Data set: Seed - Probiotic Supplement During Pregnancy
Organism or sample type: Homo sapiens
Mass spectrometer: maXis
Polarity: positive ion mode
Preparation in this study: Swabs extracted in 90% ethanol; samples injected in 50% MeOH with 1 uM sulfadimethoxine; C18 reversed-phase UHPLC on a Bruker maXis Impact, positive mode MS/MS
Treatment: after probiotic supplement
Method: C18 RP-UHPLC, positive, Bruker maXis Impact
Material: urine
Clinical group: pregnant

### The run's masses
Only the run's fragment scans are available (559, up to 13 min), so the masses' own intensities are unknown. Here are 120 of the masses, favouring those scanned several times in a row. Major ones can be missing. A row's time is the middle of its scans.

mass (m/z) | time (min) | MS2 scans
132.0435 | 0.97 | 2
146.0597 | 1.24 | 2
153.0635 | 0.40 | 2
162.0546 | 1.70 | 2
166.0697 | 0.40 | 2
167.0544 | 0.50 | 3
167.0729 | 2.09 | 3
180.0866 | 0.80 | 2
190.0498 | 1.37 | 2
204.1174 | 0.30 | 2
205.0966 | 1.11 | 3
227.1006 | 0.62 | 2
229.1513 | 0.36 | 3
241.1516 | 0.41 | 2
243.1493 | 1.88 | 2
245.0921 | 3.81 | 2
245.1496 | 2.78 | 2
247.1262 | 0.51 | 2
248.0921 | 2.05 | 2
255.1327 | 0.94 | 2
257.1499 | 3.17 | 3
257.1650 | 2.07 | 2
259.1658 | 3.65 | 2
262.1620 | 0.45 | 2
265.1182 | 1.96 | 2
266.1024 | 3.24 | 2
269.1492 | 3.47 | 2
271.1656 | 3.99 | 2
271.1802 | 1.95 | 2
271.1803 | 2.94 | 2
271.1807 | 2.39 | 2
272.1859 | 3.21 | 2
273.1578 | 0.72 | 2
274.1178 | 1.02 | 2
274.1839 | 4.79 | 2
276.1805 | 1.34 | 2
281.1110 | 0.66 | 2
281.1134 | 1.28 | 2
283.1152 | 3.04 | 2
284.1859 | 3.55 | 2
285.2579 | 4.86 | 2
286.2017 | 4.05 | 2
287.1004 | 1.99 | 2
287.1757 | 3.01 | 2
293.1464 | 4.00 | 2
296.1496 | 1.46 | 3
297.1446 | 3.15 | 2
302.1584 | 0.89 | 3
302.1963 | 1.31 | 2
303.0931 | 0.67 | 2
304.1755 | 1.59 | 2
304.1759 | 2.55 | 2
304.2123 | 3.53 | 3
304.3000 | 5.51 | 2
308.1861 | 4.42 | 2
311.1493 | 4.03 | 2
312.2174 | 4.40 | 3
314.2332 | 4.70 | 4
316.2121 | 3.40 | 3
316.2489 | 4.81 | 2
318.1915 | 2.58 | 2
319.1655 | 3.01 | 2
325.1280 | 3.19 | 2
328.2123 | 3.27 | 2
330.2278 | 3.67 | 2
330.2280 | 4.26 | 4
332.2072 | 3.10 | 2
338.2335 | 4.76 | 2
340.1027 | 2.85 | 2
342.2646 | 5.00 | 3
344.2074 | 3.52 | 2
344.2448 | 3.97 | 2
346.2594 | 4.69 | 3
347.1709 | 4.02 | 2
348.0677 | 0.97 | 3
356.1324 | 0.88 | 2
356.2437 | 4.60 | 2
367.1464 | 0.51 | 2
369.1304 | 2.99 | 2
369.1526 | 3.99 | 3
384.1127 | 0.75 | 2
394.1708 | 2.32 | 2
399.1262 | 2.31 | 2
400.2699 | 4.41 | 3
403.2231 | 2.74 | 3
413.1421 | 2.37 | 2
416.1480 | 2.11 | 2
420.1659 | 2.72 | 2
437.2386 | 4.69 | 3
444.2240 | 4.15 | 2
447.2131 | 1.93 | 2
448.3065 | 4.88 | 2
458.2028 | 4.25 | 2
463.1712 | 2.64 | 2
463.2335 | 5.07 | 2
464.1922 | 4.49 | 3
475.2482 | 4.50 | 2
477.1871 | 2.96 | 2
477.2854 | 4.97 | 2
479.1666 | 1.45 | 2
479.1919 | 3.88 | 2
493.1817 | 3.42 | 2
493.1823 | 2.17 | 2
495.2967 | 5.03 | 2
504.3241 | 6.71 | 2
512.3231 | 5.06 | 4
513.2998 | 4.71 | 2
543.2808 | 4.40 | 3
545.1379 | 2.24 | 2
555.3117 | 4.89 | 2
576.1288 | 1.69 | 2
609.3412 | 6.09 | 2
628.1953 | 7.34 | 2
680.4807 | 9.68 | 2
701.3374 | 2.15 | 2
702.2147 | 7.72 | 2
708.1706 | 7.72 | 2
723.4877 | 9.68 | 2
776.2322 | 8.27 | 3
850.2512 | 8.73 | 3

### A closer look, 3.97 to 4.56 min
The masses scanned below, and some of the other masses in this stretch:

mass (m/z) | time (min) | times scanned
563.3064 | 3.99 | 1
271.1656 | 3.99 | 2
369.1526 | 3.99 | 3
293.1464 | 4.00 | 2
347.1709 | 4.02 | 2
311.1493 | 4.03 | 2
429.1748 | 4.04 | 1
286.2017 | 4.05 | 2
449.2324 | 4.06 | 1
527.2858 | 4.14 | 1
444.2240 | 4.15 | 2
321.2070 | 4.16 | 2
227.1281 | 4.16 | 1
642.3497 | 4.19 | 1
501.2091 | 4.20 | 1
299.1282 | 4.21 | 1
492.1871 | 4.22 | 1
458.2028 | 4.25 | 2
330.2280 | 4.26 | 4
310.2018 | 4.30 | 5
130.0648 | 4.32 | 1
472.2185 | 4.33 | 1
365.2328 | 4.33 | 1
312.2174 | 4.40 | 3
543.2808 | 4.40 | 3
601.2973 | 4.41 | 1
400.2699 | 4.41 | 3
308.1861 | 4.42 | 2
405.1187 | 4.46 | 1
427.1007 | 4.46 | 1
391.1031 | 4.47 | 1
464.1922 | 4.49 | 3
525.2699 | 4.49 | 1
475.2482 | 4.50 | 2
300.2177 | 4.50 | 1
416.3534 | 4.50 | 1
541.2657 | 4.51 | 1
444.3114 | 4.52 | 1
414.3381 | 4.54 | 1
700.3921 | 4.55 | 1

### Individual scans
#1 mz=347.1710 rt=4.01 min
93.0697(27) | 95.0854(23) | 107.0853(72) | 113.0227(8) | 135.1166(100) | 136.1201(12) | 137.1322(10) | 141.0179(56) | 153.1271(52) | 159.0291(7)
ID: Ion C16H27O8+, likely [M+H]+ of C16H26O8; structure open.
Annotated peaks: 93.0697: C7H9+ | 95.0854: C7H11+ | 107.0853: C8H11+ | 113.0227: C5H5O3+ | 135.1166: C10H15+ | 137.1322: C10H17+ | 141.0179: C6H5O4+ | 153.1271: C10H17O+ | 159.0291: C6H7O5+

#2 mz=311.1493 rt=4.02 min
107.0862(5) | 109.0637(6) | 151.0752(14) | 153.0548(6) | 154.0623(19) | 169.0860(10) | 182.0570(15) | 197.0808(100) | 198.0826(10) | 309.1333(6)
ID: Ion C16H23O6+, likely [M+H]+ of C16H22O6; structure open.
Annotated peaks: 107.0862: C8H11+ | 109.0637: C7H9O+ | 151.0752: C9H11O2+ | 153.0548: C8H9O3+ | 154.0623: C8H10O3+• | 169.0860: C9H13O3+ | 182.0570: C9H10O4+• | 197.0808: C10H13O4+
Possible structures for C16H22O6 [M+H]+ (probability): COC1=C(OC)C(=O)C(CCC(C)CCC(=O)O)=C(C)C1=O 0.22 | COc1c(O)c(C)c2c(c1OC)OC(C)(CCC(=O)O)CC2 0.14 | something else 0.64

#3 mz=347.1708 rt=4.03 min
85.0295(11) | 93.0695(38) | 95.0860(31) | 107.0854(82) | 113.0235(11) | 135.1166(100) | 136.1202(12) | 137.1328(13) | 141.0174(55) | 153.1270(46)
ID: Ion C16H27O8+, likely [M+H]+ of C16H26O8; structure open.
Annotated peaks: 93.0695: C7H9+ | 95.0860: C7H11+ | 107.0854: C8H11+ | 113.0235: C5H5O3+ | 135.1166: C10H15+ | 137.1328: C10H17+ | 141.0174: C6H5O4+ | 153.1270: C10H17O+

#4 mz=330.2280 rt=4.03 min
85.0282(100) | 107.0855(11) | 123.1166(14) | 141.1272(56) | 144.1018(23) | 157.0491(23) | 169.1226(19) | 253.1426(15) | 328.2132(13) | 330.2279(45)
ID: Lipid: CAR 10:1;O (C17H31NO5, [M+H]+).
Annotated peaks: 85.0282: C4H5O2+ | 107.0855: C8H11+ | 123.1166: C9H15+ | 141.1272: C9H17O+ | 144.1018: C7H14NO2+ | 157.0491: C7H9O4+ | 169.1226: C10H17O2+ | 253.1426: C14H21O4+ | 330.2279: precursor

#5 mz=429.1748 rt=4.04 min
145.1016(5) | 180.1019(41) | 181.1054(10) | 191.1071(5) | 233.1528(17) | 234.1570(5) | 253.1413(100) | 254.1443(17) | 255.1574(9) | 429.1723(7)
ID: Tentative composition C18H30NaO10+. Another ion of the same compound would help confirm this.
Annotated peaks: 145.1016: C11H13+ | 191.1071: C12H15O2+ | 233.1528: C15H21O2+ | 253.1413: C12H22NaO4+ | 429.1723: precursor

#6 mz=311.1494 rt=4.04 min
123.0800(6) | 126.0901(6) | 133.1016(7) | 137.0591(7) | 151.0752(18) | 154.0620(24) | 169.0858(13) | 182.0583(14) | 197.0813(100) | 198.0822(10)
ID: Ion C16H23O6+, likely [M+H]+ of C16H22O6; structure open.
Annotated peaks: 123.0800: C8H11O+ | 133.1016: C10H13+ | 137.0591: C8H9O2+ | 151.0752: C9H11O2+ | 154.0620: C8H10O3+• | 169.0858: C9H13O3+ | 197.0813: C10H13O4+
Possible structures for C16H22O6 [M+H]+ (probability): COC1=C(OC)C(=O)C(CCC(C)CCC(=O)O)=C(C)C1=O 0.22 | COc1c(O)c(C)c2c(c1OC)OC(C)(CCC(=O)O)CC2 0.14 | something else 0.64

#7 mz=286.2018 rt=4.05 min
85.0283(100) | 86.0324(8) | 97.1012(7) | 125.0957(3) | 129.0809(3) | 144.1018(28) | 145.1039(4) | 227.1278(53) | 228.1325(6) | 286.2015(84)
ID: Level 3: CAR 8:1 | C15H27NO4 | [M+H]+.
Annotated peaks: 85.0283: C4H5O2+ | 97.1012: C7H13+ | 144.1018: C7H14NO2+ | 227.1278: C12H19O4+ loss of C3H9N | 286.2015: precursor

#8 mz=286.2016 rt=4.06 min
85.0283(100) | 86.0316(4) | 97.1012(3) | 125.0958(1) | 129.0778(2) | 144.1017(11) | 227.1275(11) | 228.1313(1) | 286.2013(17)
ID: The ion is C15H28NO4+. Class: Fatty Acyls.
Annotated peaks: 85.0283: C4H5O2+ | 144.1017: C7H14NO2+ | 227.1275: C12H19O4+ loss of C3H9N | 286.2013: precursor

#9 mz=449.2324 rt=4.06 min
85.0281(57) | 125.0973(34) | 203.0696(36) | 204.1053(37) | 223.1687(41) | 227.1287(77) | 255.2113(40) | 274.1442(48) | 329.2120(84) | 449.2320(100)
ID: Low-mass fragments fit 85.0281 C4H5O2+.

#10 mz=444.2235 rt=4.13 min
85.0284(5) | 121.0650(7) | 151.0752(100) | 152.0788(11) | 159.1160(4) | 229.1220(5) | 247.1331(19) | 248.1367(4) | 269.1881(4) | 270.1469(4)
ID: Ion C21H34NO9+, likely [M+NH4]+ of C21H30O9; structure open.
Annotated peaks: 85.0284: C4H5O2+ | 121.0650: C8H9O+ | 151.0752: C9H11O2+ | 159.1160: C12H15+ | 229.1220: C15H17O2+ | 247.1331: C15H19O3+ | 269.1881: C19H25O+
Possible structures for C21H30O9 [M+NH4]+ (probability): gamma-CEHC Glc, Cc1c(OC2OC(CO)C(O)C(O)C2O)cc2c(c1C)OC(C)(CCC(=O)O)CC2 0.37 | something else 0.63

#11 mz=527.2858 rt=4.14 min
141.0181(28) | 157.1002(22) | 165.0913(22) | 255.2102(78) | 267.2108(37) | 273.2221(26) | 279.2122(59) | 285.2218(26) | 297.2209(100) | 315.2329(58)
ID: Ion C27H43O10+, likely [M+H]+ of C27H42O10; structure open. Class: Steroids and steroid derivatives.
Annotated peaks: 141.0181: C6H5O4+ | 157.1002: C12H13+ | 165.0913: C10H13O2+ | 255.2102: C19H27+ | 267.2108: C20H27+ | 273.2221: C19H29O+ | 279.2122: C21H27+ | 285.2218: C20H29O+ | 297.2209: C21H29O+ | 315.2329: C21H31O2+

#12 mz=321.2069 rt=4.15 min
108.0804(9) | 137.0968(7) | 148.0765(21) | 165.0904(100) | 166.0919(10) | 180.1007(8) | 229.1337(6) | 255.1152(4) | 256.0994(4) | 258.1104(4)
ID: Tentatively 5'-Carboxy-alpha-chromanol, Cc1c(C)c2c(c(C)c1O)CCC(C)(CCCC(C)C(=O)O)O2 (C19H28O4, [M+H]+). Class: Benzopyrans.
Annotated peaks: 137.0968: C9H13O+ | 165.0904: C10H13O2+
Possible structures for C19H28O4 [M+H]+ (probability): 5'-Carboxy-alpha-chromanol, Cc1c(C)c2c(c(C)c1O)CCC(C)(CCCC(C)C(=O)O)O2 0.62 | Cc1c(C)c2c(c(C)c1O)CCC(C)(CCC(=O)OC(C)C)O2 0.05 | something else 0.33

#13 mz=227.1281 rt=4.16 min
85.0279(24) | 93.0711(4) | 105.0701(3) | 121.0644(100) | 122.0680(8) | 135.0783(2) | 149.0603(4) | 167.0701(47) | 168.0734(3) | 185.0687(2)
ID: Ion C12H19O4+, likely [M+H]+ of C12H18O4; structure open.
Annotated peaks: 85.0279: C4H5O2+ | 121.0644: C8H9O+ | 149.0603: C9H9O2+ | 167.0701: C9H11O3+ loss of C3H8O

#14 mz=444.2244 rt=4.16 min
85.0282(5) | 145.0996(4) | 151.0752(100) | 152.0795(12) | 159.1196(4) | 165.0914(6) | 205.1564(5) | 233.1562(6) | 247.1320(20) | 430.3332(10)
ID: Ion C21H34NO9+, likely [M+NH4]+ of C21H30O9; structure open. This scan alone may not settle the call.
Annotated peaks: 85.0282: C4H5O2+ | 151.0752: C9H11O2+ | 165.0914: C10H13O2+ | 247.1320: C15H19O3+
Possible structures for C21H30O9 [M+NH4]+ (probability): gamma-CEHC Glc, Cc1c(OC2OC(CO)C(O)C(O)C2O)cc2c(c1C)OC(C)(CCC(=O)O)CC2 0.33 | something else 0.67

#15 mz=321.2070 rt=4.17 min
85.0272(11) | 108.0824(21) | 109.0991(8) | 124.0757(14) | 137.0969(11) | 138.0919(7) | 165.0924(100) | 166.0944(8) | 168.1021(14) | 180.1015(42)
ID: Tentative composition C19H29O4+.

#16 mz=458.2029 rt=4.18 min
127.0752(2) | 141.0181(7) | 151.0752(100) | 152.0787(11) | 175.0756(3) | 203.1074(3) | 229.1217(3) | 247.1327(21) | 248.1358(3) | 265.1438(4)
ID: Ion C21H32NO10+, likely [M+NH4]+ of C21H28O10; structure open. Class: Organooxygen compounds.
Annotated peaks: 141.0181: C6H5O4+ | 151.0752: C9H11O2+ | 247.1327: C15H19O3+ | 265.1438: C15H21O4+
Possible structures for C21H28O10 [M+NH4]+ (probability): gamma-CEHC glucuronide, Cc1c(OC2OC(C(=O)O)C(O)C(O)C2O)cc2c(c1C)OC(C)(CCC(=O)O)CC2 0.45 | something else 0.55

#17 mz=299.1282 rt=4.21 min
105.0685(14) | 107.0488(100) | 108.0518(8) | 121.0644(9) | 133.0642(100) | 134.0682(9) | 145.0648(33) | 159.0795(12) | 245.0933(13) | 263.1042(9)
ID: [M+H]+, C18H18O4, c1cc(O)cc(CC2C(=O)OCC2Cc2cccc(O)c2)c1, Enterolactone [level 2]. Class: Lignans, neolignans and related compounds / Furanoid lignans.
Annotated peaks: 105.0685: C8H9+ | 107.0488: C7H7O+ (*Cc1cccc(O)c1) | 121.0644: C8H9O+ | 133.0642: C9H9O+ | 145.0648: C10H9O+ | 159.0795: C11H11O+ | 263.1042: C18H15O2+ loss of 2 H2O

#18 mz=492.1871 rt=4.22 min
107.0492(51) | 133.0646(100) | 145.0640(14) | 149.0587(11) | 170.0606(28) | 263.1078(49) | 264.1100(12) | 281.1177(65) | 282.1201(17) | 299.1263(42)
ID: The ion is C24H30NO10+. Class: Lignan glycosides.
Annotated peaks: 107.0492: C7H7O+ | 133.0646: C9H9O+ | 145.0640: C10H9O+ | 149.0587: C9H9O2+ | 170.0606: C11H8NO+ | 263.1078: C18H15O2+ | 281.1177: C18H17O3+ | 299.1263: C18H19O4+

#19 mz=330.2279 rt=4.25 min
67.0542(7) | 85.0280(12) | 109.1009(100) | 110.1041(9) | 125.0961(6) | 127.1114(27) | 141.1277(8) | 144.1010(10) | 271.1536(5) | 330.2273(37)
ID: The ion is C17H32NO5+.
Annotated peaks: 67.0542: C5H7+ | 85.0280: C4H5O2+ | 109.1009: C8H13+ | 125.0961: C8H13O+ | 127.1114: C8H15O+ | 141.1277: C9H17O+ | 144.1010: C7H14NO2+ | 271.1536: C14H23O5+ loss of C3H9N | 330.2273: precursor

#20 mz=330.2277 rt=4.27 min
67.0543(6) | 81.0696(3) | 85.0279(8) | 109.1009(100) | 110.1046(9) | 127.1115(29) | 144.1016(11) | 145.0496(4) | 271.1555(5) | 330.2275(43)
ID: Ion C17H32NO5+, likely [M+H]+ of C17H31NO5; structure open.
Annotated peaks: 67.0543: C5H7+ | 85.0279: C4H5O2+ | 109.1009: C8H13+ | 127.1115: C8H15O+ | 144.1016: C7H14NO2+ | 330.2275: precursor

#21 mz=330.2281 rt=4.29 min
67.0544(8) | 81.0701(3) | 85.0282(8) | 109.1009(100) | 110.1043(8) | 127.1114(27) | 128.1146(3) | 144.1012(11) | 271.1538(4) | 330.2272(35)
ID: Ion C17H32NO5+, likely [M+H]+ of C17H31NO5; structure open.
Annotated peaks: 67.0544: C5H7+ | 85.0282: C4H5O2+ | 109.1009: C8H13+ | 127.1114: C8H15O+ | 144.1012: C7H14NO2+ | 271.1538: C14H23O5+ loss of C3H9N | 330.2272: precursor

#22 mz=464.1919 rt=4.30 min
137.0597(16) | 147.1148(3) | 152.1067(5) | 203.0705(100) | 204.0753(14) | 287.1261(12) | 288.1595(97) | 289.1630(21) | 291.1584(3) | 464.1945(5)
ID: Ion C23H30NO9+, likely [M+H]+ of C23H29NO9; structure open. Class: Organooxygen compounds.
Annotated peaks: 137.0597: C8H9O2+ | 152.1067: C9H14NO+ | 203.0705: C12H11O3+ | 287.1261: C17H19O4+ | 288.1595: C17H22NO3+ | 464.1945: precursor
Possible structures for C23H29NO9 [M+H]+ (probability): COc1cc(C=CC=CC(=O)N2CCCCC2)ccc1OC1OC(C(=O)O)C(O)C(O)C1O (in silico) 0.20 | something else 0.80

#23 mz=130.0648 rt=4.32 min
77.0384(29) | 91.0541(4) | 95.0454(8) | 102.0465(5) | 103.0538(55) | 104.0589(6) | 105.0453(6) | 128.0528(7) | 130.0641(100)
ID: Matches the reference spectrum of Quinoline. Formula C9H7N, ion [M+H]+, structure c1ccc2ncccc2c1. Compound class: Organoheterocyclic compounds > Quinolines and derivatives.
Annotated peaks: 77.0384: C6H5+ loss of C3H3N | 102.0465: C8H6+• | 103.0538: C8H7+ loss of HCN | 130.0641: precursor

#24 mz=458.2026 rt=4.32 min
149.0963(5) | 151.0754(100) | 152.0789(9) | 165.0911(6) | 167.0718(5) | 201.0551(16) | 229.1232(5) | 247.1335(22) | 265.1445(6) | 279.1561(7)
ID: Ion C21H32NO10+, likely [M+NH4]+ of C21H28O10; structure open. Class: Organooxygen compounds.
Annotated peaks: 149.0963: C10H13O+ | 151.0754: C9H11O2+ | 165.0911: C10H13O2+ | 201.0551: C12H9O3+ | 229.1232: C15H17O2+ | 247.1335: C15H19O3+ | 265.1445: C15H21O4+
Possible structures for C21H28O10 [M+NH4]+ (probability): gamma-CEHC glucuronide, Cc1c(OC2OC(C(=O)O)C(O)C(O)C2O)cc2c(c1C)OC(C)(CCC(=O)O)CC2 0.45 | something else 0.55

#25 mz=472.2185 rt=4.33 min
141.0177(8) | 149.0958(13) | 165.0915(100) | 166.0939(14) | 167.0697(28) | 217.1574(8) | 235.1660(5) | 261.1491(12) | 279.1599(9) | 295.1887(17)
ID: [M+NH4]+ of C22H30O10; a weak lead is alpha-CEHC glucuronide, Cc1c(C)c2c(c(C)c1OC1OC(C(=O)O)C(O)C(O)C1O)CCC(C)(CCC(=O)O)O2 or something close to it. Class: Organooxygen compounds.
Annotated peaks: 141.0177: C6H5O4+ | 149.0958: C10H13O+ | 165.0915: C10H13O2+ | 167.0697: C9H11O3+ | 217.1574: C15H21O+ | 261.1491: C16H21O3+ | 279.1599: C16H23O4+ | 295.1887: C17H27O4+

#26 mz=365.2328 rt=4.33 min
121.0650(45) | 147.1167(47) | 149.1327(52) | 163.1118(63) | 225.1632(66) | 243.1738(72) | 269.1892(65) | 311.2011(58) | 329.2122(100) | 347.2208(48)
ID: [M+H]+ of C21H32O5; a weak lead is Tetrahydrocortisone, CC12CCC(O)CC1CCC1C2C(=O)CC2(C)C1CCC2(O)C(=O)CO or something close to it. Class: Steroids and steroid derivatives.
Annotated peaks: 121.0650: C8H9O+ | 147.1167: C11H15+ | 149.1327: C11H17+ | 163.1118: C11H15O+ | 243.1738: C17H23O+ | 269.1892: C19H25O+ | 311.2011: C21H27O2+ loss of 3 H2O | 329.2122: C21H29O3+ loss of 2 H2O | 347.2208: C21H31O4+ loss of H2O
Possible structures for C21H32O5 [M+H]+ (probability): Tetrahydrocortisone, CC12CCC(O)CC1CCC1C2C(=O)CC2(C)C1CCC2(O)C(=O)CO 0.33 | 3a,11b,21-Trihydroxy-20-oxo-5b-pregnan-18-al, CC12CCC(O)CC1CCC1C2C(O)CC2(C=O)C(C(=O)CO)CCC12 0.13 | CC12C(=O)CC(O)CC1CCC1C2CCC2(C)C1CCC2(O)C(=O)CO 0.10 | something else 0.44

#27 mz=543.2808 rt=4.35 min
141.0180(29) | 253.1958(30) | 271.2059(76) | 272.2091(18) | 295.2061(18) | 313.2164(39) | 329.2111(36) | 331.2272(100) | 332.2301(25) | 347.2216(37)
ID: Ion C27H43O11+, likely [M+H]+ of C27H42O11; structure open.
Annotated peaks: 141.0180: C6H5O4+ | 253.1958: C19H25+ | 271.2059: C19H27O+ | 295.2061: C21H27O+ | 313.2164: C21H29O2+ | 329.2111: C21H29O3+ | 331.2272: C21H31O3+ | 347.2216: C21H31O4+
Possible structures for C27H42O11 [M+H]+ (probability): Cortolone-3-glucuronide, CC12CC(OC3OC(C(=O)O)C(O)C(O)C3O)CCC1CCC1C2C(=O)CC2(C)C1CCC2(O)C(O)CO 0.27 | CC12CCC(O)CC1CCC1C2C(O)CC2(C)C1CCC2(O)C(=O)COC1OC(C(=O)O)C(O)C(O)C1O 0.10 | CC12CCC(OC3OC(C(=O)O)C(O)C(O)C3O)CC1CCC1C2C(=O)CC2(C)C1CCC2(O)C(O)CO 0.09 | CC12CCC(O)CC1CCC1C2C(=O)CC2(C)C1CCC2(OC(=O)C(O)C(O)C(O)C(O)CO)C(=O)CO 0.05 | something else 0.49

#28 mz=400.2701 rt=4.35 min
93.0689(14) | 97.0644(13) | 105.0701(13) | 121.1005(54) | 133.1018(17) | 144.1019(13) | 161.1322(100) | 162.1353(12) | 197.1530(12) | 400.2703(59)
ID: A weak lead: CAR 14:2;O2, C21H37NO6, [M+H]+.
Annotated peaks: 93.0689: C7H9+ | 97.0644: C6H9O+ | 105.0701: C8H9+ | 121.1005: C9H13+ | 133.1018: C10H13+ | 144.1019: C7H14NO2+ | 161.1322: C12H17+ | 197.1530: C12H21O2+ | 400.2703: precursor

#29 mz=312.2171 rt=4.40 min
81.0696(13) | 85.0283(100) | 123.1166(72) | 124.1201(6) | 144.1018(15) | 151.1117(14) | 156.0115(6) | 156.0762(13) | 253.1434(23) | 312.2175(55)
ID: [M+H]+ of CAR 10:2, C17H29NO4 (rule-based lipid annotation).
Annotated peaks: 81.0696: C6H9+ | 85.0283: C4H5O2+ | 123.1166: C9H15+ | 144.1018: C7H14NO2+ | 151.1117: C10H15O+ | 253.1434: C14H21O4+ loss of C3H9N | 312.2175: precursor

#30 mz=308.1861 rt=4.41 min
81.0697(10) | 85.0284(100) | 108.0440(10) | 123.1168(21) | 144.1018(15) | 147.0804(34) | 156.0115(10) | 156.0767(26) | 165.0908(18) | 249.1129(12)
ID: A weak lead: CAR 10:4, C17H25NO4, [M+H]+.
Annotated peaks: 81.0697: C6H9+ | 85.0284: C4H5O2+ | 108.0440: C6H6NO+ | 123.1168: C9H15+ | 144.1018: C7H14NO2+ | 147.0804: C10H11O+ | 165.0908: C10H13O2+ | 249.1129: C14H17O4+ loss of C3H9N

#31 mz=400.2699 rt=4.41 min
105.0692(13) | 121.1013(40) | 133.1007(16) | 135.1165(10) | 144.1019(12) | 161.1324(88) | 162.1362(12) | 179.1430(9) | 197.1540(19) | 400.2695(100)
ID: A weak lead: CAR 14:2;O2, C21H37NO6, [M+H]+.
Annotated peaks: 105.0692: C8H9+ | 121.1013: C9H13+ | 133.1007: C10H13+ | 135.1165: C10H15+ | 144.1019: C7H14NO2+ | 161.1324: C12H17+ | 179.1430: C12H19O+ | 197.1540: C12H21O2+ | 400.2695: precursor

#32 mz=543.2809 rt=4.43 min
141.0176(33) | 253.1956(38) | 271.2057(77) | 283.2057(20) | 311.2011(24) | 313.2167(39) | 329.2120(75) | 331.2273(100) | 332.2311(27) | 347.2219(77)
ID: Ion C27H43O11+, likely [M+H]+ of C27H42O11; structure open.
Annotated peaks: 141.0176: C6H5O4+ | 253.1956: C19H25+ | 271.2057: C19H27O+ | 283.2057: C20H27O+ | 313.2167: C21H29O2+ | 329.2120: C21H29O3+ | 331.2273: C21H31O3+ | 347.2219: C21H31O4+
Possible structures for C27H42O11 [M+H]+ (probability): Cortolone-3-glucuronide, CC12CC(OC3OC(C(=O)O)C(O)C(O)C3O)CCC1CCC1C2C(=O)CC2(C)C1CCC2(O)C(O)CO 0.27 | CC12CCC(O)CC1CCC1C2C(O)CC2(C)C1CCC2(O)C(=O)COC1OC(C(=O)O)C(O)C(O)C1O 0.10 | CC12CCC(OC3OC(C(=O)O)C(O)C(O)C3O)CC1CCC1C2C(=O)CC2(C)C1CCC2(O)C(O)CO 0.09 | CC12CCC(O)CC1CCC1C2C(=O)CC2(C)C1CCC2(OC(=O)C(O)C(O)C(O)C(O)CO)C(=O)CO 0.05 | something else 0.49

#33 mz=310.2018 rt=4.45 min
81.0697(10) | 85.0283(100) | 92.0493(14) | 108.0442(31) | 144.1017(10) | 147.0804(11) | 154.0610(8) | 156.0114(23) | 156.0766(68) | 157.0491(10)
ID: Level 3: CAR 10:3 | C17H27NO4 | [M+H]+.
Annotated peaks: 81.0697: C6H9+ | 85.0283: C4H5O2+ | 92.0493: C6H6N+ | 108.0442: C6H6NO+ | 144.1017: C7H14NO2+ | 147.0804: C10H11O+ | 157.0491: C7H9O4+

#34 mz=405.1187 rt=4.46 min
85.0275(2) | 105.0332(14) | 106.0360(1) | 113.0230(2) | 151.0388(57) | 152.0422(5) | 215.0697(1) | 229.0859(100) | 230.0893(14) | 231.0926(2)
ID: Ion C20H21O9+, likely [M+H]+ of C20H20O9; structure open.
Annotated peaks: 105.0332: C7H5O+ | 151.0388: C8H7O3+ | 229.0859: C14H13O3+
Possible structures for C20H20O9 [M+H]+ (probability): COc1ccc(C(=O)c2ccccc2)c(OC2OC(C(=O)O)C(O)C(O)C2O)c1 (in silico) 0.20 | something else 0.80

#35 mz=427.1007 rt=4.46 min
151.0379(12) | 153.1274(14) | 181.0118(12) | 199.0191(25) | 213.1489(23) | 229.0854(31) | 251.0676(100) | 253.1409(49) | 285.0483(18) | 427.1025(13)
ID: Comes out with scan 34, and together they fit one molecule, C20H20O9, as [M+H]+ there and [M+Na]+ here. The ion is then C20H20NaO9+.
Annotated peaks: 151.0379: C8H7O3+ | 181.0118: C8H5O5+ | 229.0854: C14H13O3+ | 251.0676: C14H12NaO3+ | 427.1025: precursor

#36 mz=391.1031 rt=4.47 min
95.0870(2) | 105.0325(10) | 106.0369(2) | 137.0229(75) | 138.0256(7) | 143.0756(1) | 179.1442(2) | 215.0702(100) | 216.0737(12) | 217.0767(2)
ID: Ion C19H19O9+, likely [M+H]+ of C19H18O9; structure open. Class: Organooxygen compounds.
Annotated peaks: 105.0325: C7H5O+ | 137.0229: C7H5O3+ | 215.0702: C13H11O3+

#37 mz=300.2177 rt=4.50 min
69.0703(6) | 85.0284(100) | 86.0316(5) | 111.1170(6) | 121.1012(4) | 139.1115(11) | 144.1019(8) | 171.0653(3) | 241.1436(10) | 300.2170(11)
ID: acylcarnitine; CAR 9:1; C16H29NO4; [M+H]+.
Annotated peaks: 69.0703: C5H9+ | 85.0284: C4H5O2+ | 111.1170: C8H15+ | 139.1115: C9H15O+ | 144.1019: C7H14NO2+ | 241.1436: C13H21O4+ loss of C3H9N | 300.2170: precursor

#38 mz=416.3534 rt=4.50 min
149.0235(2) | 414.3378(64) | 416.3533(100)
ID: The ion is C27H46NO2+.

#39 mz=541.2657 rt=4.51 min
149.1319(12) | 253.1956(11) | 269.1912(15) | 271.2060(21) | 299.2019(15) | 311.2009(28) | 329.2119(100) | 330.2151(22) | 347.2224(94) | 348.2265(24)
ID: [M+H]+ of C27H40O11; a weak lead is CC12CCC(OC3OC(C(=O)O)C(O)C(O)C3O)CC1CCC1C2C(=O)CC2(C)C1CCC2(O)C(=O)CO or something close to it. Class: Steroids and steroid derivatives.
Annotated peaks: 149.1319: C11H17+ | 253.1956: C19H25+ | 269.1912: C19H25O+ | 271.2060: C19H27O+ | 299.2019: C20H27O2+ | 311.2009: C21H27O2+ | 329.2119: C21H29O3+ | 347.2224: C21H31O4+
Possible structures for C27H40O11 [M+H]+ (probability): CC12CCC(OC3OC(C(=O)O)C(O)C(O)C3O)CC1CCC1C2C(=O)CC2(C)C1CCC2(O)C(=O)CO 0.33 | CC12CCC(O)CC1CCC1C2C(=O)CC2(C)C1CCC2(O)C(=O)COC1OC(C(=O)O)C(O)C(O)C1O 0.23 | something else 0.44

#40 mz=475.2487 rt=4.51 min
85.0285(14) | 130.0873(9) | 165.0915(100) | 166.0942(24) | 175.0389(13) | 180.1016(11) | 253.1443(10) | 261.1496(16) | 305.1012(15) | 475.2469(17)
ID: Ion C22H39N2O7S+, likely [M+H]+ of C22H38N2O7S; structure open. This scan alone may not settle the call.
Annotated peaks: 85.0285: C4H5O2+ | 165.0915: C10H13O2+ | 175.0389: C10H7O3+ | 180.1016: C10H14NO2+ | 475.2469: precursor
Possible structures for C22H38N2O7S [M+H]+ (probability): CCCCCC=CC(CC(=O)OC(CC(=O)[O-])C[N+](C)(C)C)SCC(NC(C)=O)C(=O)O (in silico) 0.12 | something else 0.88

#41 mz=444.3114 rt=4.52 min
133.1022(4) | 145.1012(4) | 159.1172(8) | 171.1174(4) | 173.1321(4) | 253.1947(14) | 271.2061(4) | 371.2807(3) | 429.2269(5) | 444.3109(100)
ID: Tentative composition C27H42NO4+.
Annotated peaks: 145.1012: C11H13+ | 159.1172: C12H15+ | 171.1174: C13H15+ | 173.1321: C13H17+ | 253.1947: C19H25+ | 271.2061: C19H27O+ | 371.2807: C24H37NO2+• | 444.3109: precursor

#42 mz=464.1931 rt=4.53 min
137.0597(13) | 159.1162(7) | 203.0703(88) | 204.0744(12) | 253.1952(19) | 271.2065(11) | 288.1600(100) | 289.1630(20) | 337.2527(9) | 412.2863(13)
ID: Ion C23H30NO9+, likely [M+H]+ of C23H29NO9; structure open. Class: Organooxygen compounds.
Annotated peaks: 137.0597: C8H9O2+ | 159.1162: C12H15+ | 203.0703: C12H11O3+ | 253.1952: C19H25+ | 271.2065: C19H27O+ | 288.1600: C17H22NO3+
Possible structures for C23H29NO9 [M+H]+ (probability): COc1cc(C=CC=CC(=O)N2CCCCC2)ccc1OC1OC(C(=O)O)C(O)C(O)C1O (in silico) 0.20 | something else 0.80

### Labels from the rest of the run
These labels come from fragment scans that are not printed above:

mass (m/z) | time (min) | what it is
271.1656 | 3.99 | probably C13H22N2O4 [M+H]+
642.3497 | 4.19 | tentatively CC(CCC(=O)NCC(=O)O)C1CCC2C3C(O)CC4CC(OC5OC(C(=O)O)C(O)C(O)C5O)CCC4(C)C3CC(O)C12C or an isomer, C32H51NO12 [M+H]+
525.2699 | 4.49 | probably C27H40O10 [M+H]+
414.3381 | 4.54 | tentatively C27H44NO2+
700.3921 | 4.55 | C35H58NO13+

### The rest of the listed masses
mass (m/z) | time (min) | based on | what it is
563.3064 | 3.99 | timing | probably [2M+Na]+ of the molecule that gives 271.1656 (C13H22N2O4)
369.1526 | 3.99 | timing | probably [M+Na]+ of the molecule that gives 347.1709 (C16H26O8)
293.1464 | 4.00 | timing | probably [M+Na]+ of the molecule that gives 271.1656 (C13H22N2O4)
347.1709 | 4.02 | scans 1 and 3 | probably C16H26O8 [M+H]+
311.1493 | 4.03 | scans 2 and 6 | probably C16H22O6 [M+H]+
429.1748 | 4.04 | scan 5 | tentatively C18H30NaO10+
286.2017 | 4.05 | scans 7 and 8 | CAR 8:1, C15H27NO4 [M+H]+
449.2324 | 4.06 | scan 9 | no label
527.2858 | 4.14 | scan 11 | probably C27H42O10 [M+H]+
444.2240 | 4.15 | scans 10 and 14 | probably C21H30O9 [M+NH4]+
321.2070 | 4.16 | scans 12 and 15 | tentatively 5'-Carboxy-alpha-chromanol, C19H28O4 [M+H]+
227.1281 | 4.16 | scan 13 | probably C12H18O4 [M+H]+
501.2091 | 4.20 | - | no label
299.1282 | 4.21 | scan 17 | putatively Enterolactone, C18H18O4 [M+H]+
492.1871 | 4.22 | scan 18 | C24H30NO10+
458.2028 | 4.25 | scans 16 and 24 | probably C21H28O10 [M+NH4]+
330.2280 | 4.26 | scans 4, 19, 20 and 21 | CAR 10:1;O, C17H31NO5 [M+H]+
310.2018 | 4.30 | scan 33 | CAR 10:3, C17H27NO4 [M+H]+
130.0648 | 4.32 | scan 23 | putatively Quinoline, C9H7N [M+H]+
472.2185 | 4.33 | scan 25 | tentatively alpha-CEHC glucuronide or an isomer, C22H30O10 [M+NH4]+
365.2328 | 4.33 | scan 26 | tentatively Tetrahydrocortisone or an isomer, C21H32O5 [M+H]+
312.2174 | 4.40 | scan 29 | CAR 10:2, C17H29NO4 [M+H]+
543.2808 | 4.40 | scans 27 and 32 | probably C27H42O11 [M+H]+
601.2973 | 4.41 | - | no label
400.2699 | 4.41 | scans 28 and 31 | tentatively CAR 14:2;O2, C21H37NO6 [M+H]+
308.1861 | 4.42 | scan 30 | tentatively CAR 10:4, C17H25NO4 [M+H]+
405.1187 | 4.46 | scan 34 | probably C20H20O9 [M+H]+
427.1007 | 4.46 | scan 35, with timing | probably [M+Na]+ of the molecule that gives 405.1187 (C20H20O9)
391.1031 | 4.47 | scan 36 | probably C19H18O9 [M+H]+
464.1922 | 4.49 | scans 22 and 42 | probably C23H29NO9 [M+H]+
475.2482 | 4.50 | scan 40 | probably C22H38N2O7S [M+H]+
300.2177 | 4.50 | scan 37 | CAR 9:1, C16H29NO4 [M+H]+
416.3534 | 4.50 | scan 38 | probably C27H46NO2+
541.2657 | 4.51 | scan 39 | tentatively CC12CCC(OC3OC(C(=O)O)C(O)C(O)C3O)CC1CCC1C2C(=O)CC2(C)C1CCC2(O)C(=O)CO or an isomer, C27H40O11 [M+H]+
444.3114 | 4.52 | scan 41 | tentatively C27H42NO4+

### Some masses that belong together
- At 3.99 min, 3 masses probably come from one molecule, C13H22N2O4: 271.1656 [M+H]+, 293.1464 [M+Na]+ and 563.3064 [2M+Na]+.
- At 4.02 min, 2 masses probably come from one molecule, C16H26O8: 347.1709 [M+H]+ and 369.1526 [M+Na]+.
- At 4.46 min, 2 masses probably come from one molecule, C20H20O9: 405.1187 [M+H]+ and 427.1007 [M+Na]+.